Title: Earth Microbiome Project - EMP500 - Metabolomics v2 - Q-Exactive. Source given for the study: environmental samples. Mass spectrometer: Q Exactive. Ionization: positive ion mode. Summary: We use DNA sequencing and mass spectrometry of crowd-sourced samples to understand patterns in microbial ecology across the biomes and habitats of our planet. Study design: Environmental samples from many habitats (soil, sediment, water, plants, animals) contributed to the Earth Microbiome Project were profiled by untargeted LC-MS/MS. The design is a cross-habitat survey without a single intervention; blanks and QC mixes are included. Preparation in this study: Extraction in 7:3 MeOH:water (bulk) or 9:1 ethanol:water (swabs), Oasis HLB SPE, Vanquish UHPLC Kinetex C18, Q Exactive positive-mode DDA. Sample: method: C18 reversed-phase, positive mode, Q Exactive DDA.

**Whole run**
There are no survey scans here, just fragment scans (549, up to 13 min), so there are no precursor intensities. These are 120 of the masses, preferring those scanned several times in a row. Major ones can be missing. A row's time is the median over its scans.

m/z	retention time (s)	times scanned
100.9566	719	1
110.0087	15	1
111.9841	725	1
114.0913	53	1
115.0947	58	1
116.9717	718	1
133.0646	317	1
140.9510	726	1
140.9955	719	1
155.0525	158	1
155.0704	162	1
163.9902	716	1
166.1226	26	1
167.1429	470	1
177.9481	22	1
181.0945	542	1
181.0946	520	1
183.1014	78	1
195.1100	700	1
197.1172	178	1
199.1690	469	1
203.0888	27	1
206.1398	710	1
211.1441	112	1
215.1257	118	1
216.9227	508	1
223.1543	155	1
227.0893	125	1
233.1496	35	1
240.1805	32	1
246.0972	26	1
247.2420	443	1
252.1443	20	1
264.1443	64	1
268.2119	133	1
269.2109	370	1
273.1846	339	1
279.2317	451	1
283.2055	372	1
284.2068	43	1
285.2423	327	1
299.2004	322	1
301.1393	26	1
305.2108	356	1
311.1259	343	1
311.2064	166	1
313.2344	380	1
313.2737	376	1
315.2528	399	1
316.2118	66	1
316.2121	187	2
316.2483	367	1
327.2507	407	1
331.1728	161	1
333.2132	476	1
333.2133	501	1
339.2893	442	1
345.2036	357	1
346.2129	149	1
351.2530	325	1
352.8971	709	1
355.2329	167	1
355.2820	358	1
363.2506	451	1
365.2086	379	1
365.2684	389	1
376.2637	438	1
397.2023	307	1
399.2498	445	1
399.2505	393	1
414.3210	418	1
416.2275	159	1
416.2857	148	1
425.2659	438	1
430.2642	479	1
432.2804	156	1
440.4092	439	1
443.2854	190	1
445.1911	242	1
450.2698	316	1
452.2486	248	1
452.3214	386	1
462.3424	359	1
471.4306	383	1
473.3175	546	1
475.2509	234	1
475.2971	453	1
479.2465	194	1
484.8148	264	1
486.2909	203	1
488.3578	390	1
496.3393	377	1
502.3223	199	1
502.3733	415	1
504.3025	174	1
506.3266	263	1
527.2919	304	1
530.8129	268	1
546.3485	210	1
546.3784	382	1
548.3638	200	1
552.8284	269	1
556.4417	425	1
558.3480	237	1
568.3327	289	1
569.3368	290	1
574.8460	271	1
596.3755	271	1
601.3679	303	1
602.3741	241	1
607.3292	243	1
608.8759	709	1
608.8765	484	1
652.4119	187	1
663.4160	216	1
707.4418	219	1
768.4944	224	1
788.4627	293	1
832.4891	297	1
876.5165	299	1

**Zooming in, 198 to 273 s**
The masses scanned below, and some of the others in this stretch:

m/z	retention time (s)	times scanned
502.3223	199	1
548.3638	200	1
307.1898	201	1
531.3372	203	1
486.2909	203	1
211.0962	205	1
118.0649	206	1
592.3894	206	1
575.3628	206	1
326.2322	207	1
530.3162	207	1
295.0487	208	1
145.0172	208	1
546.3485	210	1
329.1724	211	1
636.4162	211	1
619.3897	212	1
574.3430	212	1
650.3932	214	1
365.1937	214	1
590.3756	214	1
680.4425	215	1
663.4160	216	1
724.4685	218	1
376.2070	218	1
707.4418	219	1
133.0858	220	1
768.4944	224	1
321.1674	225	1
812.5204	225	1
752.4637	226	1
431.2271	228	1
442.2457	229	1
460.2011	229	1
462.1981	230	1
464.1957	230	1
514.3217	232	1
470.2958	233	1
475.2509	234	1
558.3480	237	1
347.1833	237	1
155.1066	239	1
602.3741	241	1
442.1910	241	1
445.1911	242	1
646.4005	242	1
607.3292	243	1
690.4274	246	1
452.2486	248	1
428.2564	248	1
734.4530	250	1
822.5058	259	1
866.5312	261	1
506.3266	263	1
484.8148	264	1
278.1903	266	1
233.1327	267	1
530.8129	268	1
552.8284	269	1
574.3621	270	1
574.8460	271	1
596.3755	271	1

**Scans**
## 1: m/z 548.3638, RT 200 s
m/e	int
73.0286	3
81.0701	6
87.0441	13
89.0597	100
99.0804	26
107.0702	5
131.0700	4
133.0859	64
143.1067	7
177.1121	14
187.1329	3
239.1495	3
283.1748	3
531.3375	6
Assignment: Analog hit: undecaethylene glycol | OCCOCCOCCOCCOCCOCCOCCOCCOCCOCCOCCO | [M+NH4]+ | delta +28.0313 | +C2H4. So [M+NH4]+ of C24H50O12. The formula is firmer than the structure.

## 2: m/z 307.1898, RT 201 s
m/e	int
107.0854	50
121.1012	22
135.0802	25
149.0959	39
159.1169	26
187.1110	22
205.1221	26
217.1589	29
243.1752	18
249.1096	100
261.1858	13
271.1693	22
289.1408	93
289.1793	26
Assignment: Neutral losses: H2O to 289.1793, 2 H2O to 271.1693. Ion formula probably C18H27O4+. Confidence 0.82.

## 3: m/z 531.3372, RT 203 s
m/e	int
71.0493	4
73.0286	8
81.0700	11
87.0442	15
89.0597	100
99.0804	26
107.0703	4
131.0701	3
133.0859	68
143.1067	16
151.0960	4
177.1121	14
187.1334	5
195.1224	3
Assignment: Appears at about the same time as scan 1, and together they fit one molecule, C24H50O12, as [M+NH4]+ there and [M+H]+ here. So this ion is probably C24H51O12+.

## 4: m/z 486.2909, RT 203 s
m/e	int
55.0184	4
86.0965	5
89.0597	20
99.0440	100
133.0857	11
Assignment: [M+NH4]+ of C21H40O11; best candidate, uncertain: C=CC(=O)OCCOCCOCCOCCOCCOCCOCCOCCOCCO. Confidence 0.66. Likely class: Carboxylic acids and derivatives.
Chance of each structure for C21H40O11 [M+NH4]+: C=CC(=O)OCCOCCOCCOCCOCCOCCOCCOCCOCCO 0.66; COC=C(C)C(=O)OCCOCCOCCOCCOCCOCCOCCOCCO 0.06; none of these 0.28

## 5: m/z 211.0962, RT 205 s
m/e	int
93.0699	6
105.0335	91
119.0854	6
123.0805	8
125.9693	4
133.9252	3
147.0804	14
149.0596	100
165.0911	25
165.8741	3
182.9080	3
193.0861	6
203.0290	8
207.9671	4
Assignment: Neutral losses: CH2O2 to 165.0911, CH2O2 + H2O to 147.0804. [M+H]+ of C11H14O4; best candidate, uncertain: 2-(2-Hydroxyethoxy)ethyl benzoate, O=C(OCCOCCO)c1ccccc1. Confidence 0.56. Likely class: Benzene and substituted derivatives.
Chance of each structure for C11H14O4 [M+H]+: 2-(2-Hydroxyethoxy)ethyl benzoate, O=C(OCCOCCO)c1ccccc1 0.56; none of these 0.44

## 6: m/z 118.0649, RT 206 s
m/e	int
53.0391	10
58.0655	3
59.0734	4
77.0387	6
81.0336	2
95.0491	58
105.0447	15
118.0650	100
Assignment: Ion formula probably C8H8N+.

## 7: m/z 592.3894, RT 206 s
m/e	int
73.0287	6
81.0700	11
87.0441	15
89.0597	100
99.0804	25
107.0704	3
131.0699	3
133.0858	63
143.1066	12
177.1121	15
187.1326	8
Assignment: Likely formula C26H54O13 ([M+NH4]+, ion C26H58NO13+). Confidence 0.99. Likely class: Organooxygen compounds.

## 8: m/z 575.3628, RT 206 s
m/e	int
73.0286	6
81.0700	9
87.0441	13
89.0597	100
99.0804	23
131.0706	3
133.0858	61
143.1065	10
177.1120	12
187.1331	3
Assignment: Elutes with scan 7, and the two masses fit one molecule, C26H54O13, as [M+NH4]+ there and [M+H]+ here. So this ion is probably C26H55O13+.

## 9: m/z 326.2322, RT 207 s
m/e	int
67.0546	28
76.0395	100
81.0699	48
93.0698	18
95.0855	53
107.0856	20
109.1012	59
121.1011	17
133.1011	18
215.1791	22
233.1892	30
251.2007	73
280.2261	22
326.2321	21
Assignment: Neutral losses: CH2O2 to 280.2261, C2H5NO2 to 251.2007. Fragments: 251.2007 C16H27O2+, 109.1012 C8H13+, 76.0395 C2H6NO2+. Tentatively the lipid FA 16:2;O amide of glycine (C18H31NO4, [M+H]+). Confidence 0.68.

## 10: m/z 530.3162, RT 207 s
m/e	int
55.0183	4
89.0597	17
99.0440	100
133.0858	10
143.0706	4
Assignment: [M+NH4]+ of C23H44O12; best candidate, uncertain: C=CC(=O)OCCOCCOCCOCCOCCOCCOCCOCCOCCOCCO. Confidence 0.64. Likely class: Carboxylic acids and derivatives.
Chance of each structure for C23H44O12 [M+NH4]+: C=CC(=O)OCCOCCOCCOCCOCCOCCOCCOCCOCCOCCO 0.64; none of these 0.36

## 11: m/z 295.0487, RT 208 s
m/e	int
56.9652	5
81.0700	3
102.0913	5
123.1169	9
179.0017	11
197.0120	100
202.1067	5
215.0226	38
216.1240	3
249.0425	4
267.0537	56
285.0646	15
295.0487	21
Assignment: Reads as metal adduct ion. Confidence 0.83.

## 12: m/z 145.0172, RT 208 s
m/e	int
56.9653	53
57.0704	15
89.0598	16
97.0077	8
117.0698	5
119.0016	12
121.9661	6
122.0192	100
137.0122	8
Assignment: No formula scored well. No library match.

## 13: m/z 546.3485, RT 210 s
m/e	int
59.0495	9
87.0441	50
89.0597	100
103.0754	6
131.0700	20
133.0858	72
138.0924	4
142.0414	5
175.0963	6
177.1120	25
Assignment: Likely formula C24H48O12 ([M+NH4]+, ion C24H52NO12+). Confidence 0.87. Likely class: Organooxygen compounds.
Chance of each structure: C=COCCOCCOCCOCCOCCOCCOCCOCCOCCOCCOCCO as [M+NH4]+ 0.32; C1COCCOCCOCCOCCOCCOCCOCCOCCOCCOCCOCCO1 as [M+NH4]+ 0.07; NCCOCCOCCOCCOCCOCCOCCOCCOCCOCCOCCOCCO as [M+H]+ 0.05; C=CCOCC(O)COCCOCCOCCOCCOCCOCCOCCOCCOCCO as [M+NH4]+ (in silico) 0.03; none of these 0.53

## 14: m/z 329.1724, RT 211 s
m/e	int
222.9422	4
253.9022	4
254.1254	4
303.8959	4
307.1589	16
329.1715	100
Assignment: Ion formula probably C18H26NaO4+. Another ion of the same compound would help confirm this.

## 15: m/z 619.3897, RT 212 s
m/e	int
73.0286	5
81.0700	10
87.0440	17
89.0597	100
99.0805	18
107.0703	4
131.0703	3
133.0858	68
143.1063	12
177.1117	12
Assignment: Ion formula probably C28H59O14+. Confidence 0.65.

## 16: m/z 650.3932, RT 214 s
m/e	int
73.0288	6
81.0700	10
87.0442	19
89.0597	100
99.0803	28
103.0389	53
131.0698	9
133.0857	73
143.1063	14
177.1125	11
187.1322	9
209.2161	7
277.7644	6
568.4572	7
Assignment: Likely formula C28H56O15 ([M+NH4]+, ion C28H60NO15+). Confidence 0.94.

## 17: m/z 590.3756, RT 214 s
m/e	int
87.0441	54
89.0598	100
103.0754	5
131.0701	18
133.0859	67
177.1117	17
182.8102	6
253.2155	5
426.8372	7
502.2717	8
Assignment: Likely formula C26H52O13 ([M+NH4]+, ion C26H56NO13+). Confidence 0.94.
Chance of each structure: CC(C)(C)OC(=O)COCCOCCOCCOCCOCCOCCOCCOCCOCCOCCO as [M+NH4]+ 0.19; NCCOCCOCCOCCOCCOCCOCCOCCOCCOCCOCCOCCOCCO as [M+H]+ 0.07; CCOCCOCCOCCOCCOCCOCCOCCOCCOCCOCCOCCC(=O)OC as [M+NH4]+ 0.05; OCCOCCOCCOCCOCCOCCNCCOCCOCCOCCOCCOCCOCCO as [M+H]+ 0.04; C1COCCOCCOCCOCCOCCOCCOCCOCCOCCOCCOCCOCCO1 as [M+NH4]+ 0.04; none of these 0.61

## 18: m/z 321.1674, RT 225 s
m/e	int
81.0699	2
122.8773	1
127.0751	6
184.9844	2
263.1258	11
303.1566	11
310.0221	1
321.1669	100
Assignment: Assigned product ions: 303.1566 C16H24NaO4+, 263.1258 C13H20NaO4+, 127.0751 C7H11O2+, 81.0699 C6H9+. Likely formula C16H26O5 ([M+Na]+, ion C16H26NaO5+). Confidence 0.92.

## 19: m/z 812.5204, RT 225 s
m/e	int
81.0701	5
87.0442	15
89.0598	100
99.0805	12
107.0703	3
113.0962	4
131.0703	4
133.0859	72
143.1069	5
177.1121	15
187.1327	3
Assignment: Likely formula C36H74O18 ([M+NH4]+, ion C36H78NO18+). Confidence 0.91. Likely class: Organooxygen compounds.

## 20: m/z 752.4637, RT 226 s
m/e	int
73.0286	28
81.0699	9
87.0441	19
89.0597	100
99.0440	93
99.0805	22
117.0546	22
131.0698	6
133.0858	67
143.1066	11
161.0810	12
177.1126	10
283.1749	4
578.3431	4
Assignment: Assigned ions: 99.0440 C5H7O2+, 89.0597 C4H9O2+. Likely formula C33H66O17 ([M+NH4]+, ion C33H70NO17+). Confidence 0.86.

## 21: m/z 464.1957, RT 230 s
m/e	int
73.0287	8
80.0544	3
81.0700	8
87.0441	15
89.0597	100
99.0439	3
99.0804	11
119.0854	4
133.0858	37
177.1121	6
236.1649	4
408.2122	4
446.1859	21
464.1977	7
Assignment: Neutral losses: H2O to 446.1859. Ranked ion formulas (unconfirmed): C16H34NO14+, score 0.61. Assuming C16H34NO14+: assigned ions: 446.1859 C16H32NO13+, 133.0858 C6H13O3+, 89.0597 C4H9O2+. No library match.

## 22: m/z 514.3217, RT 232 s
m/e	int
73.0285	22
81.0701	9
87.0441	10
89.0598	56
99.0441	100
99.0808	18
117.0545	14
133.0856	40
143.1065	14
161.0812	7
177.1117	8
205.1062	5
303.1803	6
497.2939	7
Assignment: Assigned product ions: 133.0856 C6H13O3+, 99.0441 C5H7O2+, 89.0598 C4H9O2+, 73.0285 C3H5O2+. Likely formula C23H44O11 ([M+NH4]+, ion C23H48NO11+). Confidence 0.94.

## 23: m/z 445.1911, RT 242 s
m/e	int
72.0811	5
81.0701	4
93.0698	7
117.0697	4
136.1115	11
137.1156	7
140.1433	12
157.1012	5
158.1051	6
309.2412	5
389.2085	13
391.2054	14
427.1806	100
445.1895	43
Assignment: Fragments: 427.1806 C30H23N2O+, 157.1012 C12H13+, 136.1115 C9H14N+, 117.0697 C9H9+, 93.0698 C7H9+, 72.0811 C4H10N+. Best formula C30H24N2O2 as [M+H]+; not identified further.

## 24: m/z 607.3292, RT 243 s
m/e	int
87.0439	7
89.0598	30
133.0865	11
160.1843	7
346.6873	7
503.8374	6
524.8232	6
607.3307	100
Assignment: Likely formula C27H52O13 ([M+Na]+, ion C27H52NaO13+). Another ion of the same compound would help confirm this. Confidence 0.92.

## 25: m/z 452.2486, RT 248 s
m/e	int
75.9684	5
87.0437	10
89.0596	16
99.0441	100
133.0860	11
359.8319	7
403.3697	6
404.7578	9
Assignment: Ranked ion formulas (unconfirmed): C20H38NO10+, score 0.74. The first would be C20H34O10 as [M+NH4]+. Assuming C20H38NO10+: peaks explained: 133.0860 C6H13O3+, 99.0441 C5H7O2+, 89.0596 C4H9O2+, 87.0437 C4H7O2+. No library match.

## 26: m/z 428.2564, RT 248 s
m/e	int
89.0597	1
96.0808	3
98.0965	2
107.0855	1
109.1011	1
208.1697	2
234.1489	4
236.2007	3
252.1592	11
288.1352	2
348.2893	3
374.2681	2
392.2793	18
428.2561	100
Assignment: Neutral losses: HCl to 392.2793, HPO3 to 348.2893. By mass alone: 109.1011 C8H13+, 107.0855 C8H11+, 98.0965 C6H12N+, 96.0808 C6H10N+, 89.0597 C4H9O2+. No formula scored well. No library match.

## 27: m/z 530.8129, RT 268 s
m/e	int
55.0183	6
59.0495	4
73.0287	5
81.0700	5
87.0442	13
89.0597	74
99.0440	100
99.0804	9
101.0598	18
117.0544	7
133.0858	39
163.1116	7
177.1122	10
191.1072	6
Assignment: By mass alone: 133.0858 C6H13O3+, 101.0598 C5H9O2+, 99.0440 C5H7O2+, 89.0597 C4H9O2+, 87.0442 C4H7O2+. No formula scored well. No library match.

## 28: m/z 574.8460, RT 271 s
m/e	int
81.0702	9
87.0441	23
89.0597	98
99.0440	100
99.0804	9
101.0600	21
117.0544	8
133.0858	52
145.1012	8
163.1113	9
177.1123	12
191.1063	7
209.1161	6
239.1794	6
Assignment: By mass alone: 133.0858 C6H13O3+, 101.0600 C5H9O2+, 99.0440 C5H7O2+, 89.0597 C4H9O2+, 87.0441 C4H7O2+. No formula scored well. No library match.

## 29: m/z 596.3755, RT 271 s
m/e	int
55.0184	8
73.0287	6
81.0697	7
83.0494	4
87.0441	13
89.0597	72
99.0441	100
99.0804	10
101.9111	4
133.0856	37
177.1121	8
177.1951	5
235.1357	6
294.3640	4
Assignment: By mass alone: 133.0856 C6H13O3+, 99.0804 C6H11O+, 99.0441 C5H7O2+, 89.0597 C4H9O2+, 87.0441 C4H7O2+. No formula scored well. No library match.

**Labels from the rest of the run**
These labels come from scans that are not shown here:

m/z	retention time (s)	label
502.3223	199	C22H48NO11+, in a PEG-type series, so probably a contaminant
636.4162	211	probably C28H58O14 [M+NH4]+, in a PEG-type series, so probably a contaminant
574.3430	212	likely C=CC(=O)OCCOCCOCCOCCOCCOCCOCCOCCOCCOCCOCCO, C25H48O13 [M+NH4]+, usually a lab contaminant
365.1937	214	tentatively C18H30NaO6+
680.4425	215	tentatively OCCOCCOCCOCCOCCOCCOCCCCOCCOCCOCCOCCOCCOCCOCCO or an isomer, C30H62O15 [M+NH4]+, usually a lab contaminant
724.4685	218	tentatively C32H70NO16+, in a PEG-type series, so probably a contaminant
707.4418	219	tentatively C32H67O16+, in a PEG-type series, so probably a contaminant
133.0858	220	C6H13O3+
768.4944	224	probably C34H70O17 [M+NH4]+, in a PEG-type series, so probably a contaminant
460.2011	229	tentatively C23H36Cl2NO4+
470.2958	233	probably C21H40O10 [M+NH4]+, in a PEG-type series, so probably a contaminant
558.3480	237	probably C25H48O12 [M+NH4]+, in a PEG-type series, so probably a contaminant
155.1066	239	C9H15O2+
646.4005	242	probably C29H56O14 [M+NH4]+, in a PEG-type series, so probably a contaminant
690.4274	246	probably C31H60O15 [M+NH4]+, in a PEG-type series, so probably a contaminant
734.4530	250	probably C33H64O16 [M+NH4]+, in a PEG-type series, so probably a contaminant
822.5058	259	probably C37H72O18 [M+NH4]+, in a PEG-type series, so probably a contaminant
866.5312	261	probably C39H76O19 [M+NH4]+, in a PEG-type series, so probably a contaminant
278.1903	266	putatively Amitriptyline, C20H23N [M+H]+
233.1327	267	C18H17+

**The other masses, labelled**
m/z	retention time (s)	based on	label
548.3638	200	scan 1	probably C24H50O12 [M+NH4]+, in a PEG-type series, so probably a contaminant
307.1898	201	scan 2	tentatively C18H27O4+
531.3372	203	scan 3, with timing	probably [M+H]+ of the molecule that gives 548.3638 (C24H50O12), in a PEG-type series, so probably a contaminant
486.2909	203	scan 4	tentatively C=CC(=O)OCCOCCOCCOCCOCCOCCOCCOCCOCCO, C21H40O11 [M+NH4]+, usually a lab contaminant
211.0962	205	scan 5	tentatively 2-(2-Hydroxyethoxy)ethyl benzoate, C11H14O4 [M+H]+, usually a lab contaminant
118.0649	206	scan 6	tentatively C8H8N+
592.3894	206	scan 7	probably C26H54O13 [M+NH4]+, in a PEG-type series, so probably a contaminant
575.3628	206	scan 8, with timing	probably [M+H]+ of the molecule that gives 592.3894 (C26H54O13), in a PEG-type series, so probably a contaminant
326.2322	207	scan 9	tentatively FA 16:2;O amide of glycine, C18H31NO4 [M+H]+
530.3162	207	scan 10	tentatively C=CC(=O)OCCOCCOCCOCCOCCOCCOCCOCCOCCOCCO, C23H44O12 [M+NH4]+, usually a lab contaminant
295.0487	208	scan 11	probably a metal adduct ion
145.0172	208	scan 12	unknown
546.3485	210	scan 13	probably C24H48O12 [M+NH4]+, in a PEG-type series, so probably a contaminant
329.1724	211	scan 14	tentatively C18H26NaO4+
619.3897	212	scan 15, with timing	probably [M+H]+ of the molecule that gives 636.4162 (C28H58O14), in a PEG-type series, so probably a contaminant
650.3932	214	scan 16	probably C28H56O15 [M+NH4]+
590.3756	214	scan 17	probably C26H52O13 [M+NH4]+, in a PEG-type series, so probably a contaminant
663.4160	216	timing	probably [M+H]+ of the molecule that gives 680.4425 (C30H62O15), usually a lab contaminant
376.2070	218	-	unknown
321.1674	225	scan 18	probably C16H26O5 [M+Na]+
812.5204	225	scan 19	probably C36H74O18 [M+NH4]+, in a PEG-type series, so probably a contaminant
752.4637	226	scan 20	probably C33H66O17 [M+NH4]+
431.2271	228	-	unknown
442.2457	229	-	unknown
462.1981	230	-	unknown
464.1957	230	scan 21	unknown
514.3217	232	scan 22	probably C23H44O11 [M+NH4]+, in a PEG-type series, so probably a contaminant
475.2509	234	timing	probably [M+Na]+ of the molecule that gives 470.2958 (C21H40O10), in a PEG-type series, so probably a contaminant
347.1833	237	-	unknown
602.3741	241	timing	probably [M+NH4]+ of the molecule that gives 607.3292 (C27H52O13)
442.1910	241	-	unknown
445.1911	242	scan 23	probably C30H24N2O2 [M+H]+
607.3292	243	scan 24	probably C27H52O13 [M+Na]+
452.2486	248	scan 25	unknown
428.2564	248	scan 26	unknown
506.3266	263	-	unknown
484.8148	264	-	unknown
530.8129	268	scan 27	unknown
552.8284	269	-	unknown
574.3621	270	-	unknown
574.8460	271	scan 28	unknown
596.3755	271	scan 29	unknown

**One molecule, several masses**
- At 200 s, 2 masses probably come from one molecule, C24H50O12, in a PEG-type series, so probably a contaminant: 548.3638 [M+NH4]+ and 531.3372 [M+H]+.
- At 206 s, 2 masses probably come from one molecule, C26H54O13, in a PEG-type series, so probably a contaminant: 592.3894 [M+NH4]+ and 575.3628 [M+H]+.
- At 211 s, 2 masses probably come from one molecule, C28H58O14, in a PEG-type series, so probably a contaminant: 636.4162 [M+NH4]+ and 619.3897 [M+H]+.
- At 215 s, 2 masses probably come from one molecule, tentatively OCCOCCOCCOCCOCCOCCOCCCCOCCOCCOCCOCCOCCOCCOCCO or an isomer (C30H62O15), usually a lab contaminant: 680.4425 [M+NH4]+ and 663.4160 [M+H]+.
- At 233 s, 2 masses probably come from one molecule, C21H40O10, in a PEG-type series, so probably a contaminant: 470.2958 [M+NH4]+ and 475.2509 [M+Na]+.
- At 243 s, 2 masses probably come from one molecule, C27H52O13: 607.3292 [M+Na]+ and 602.3741 [M+NH4]+.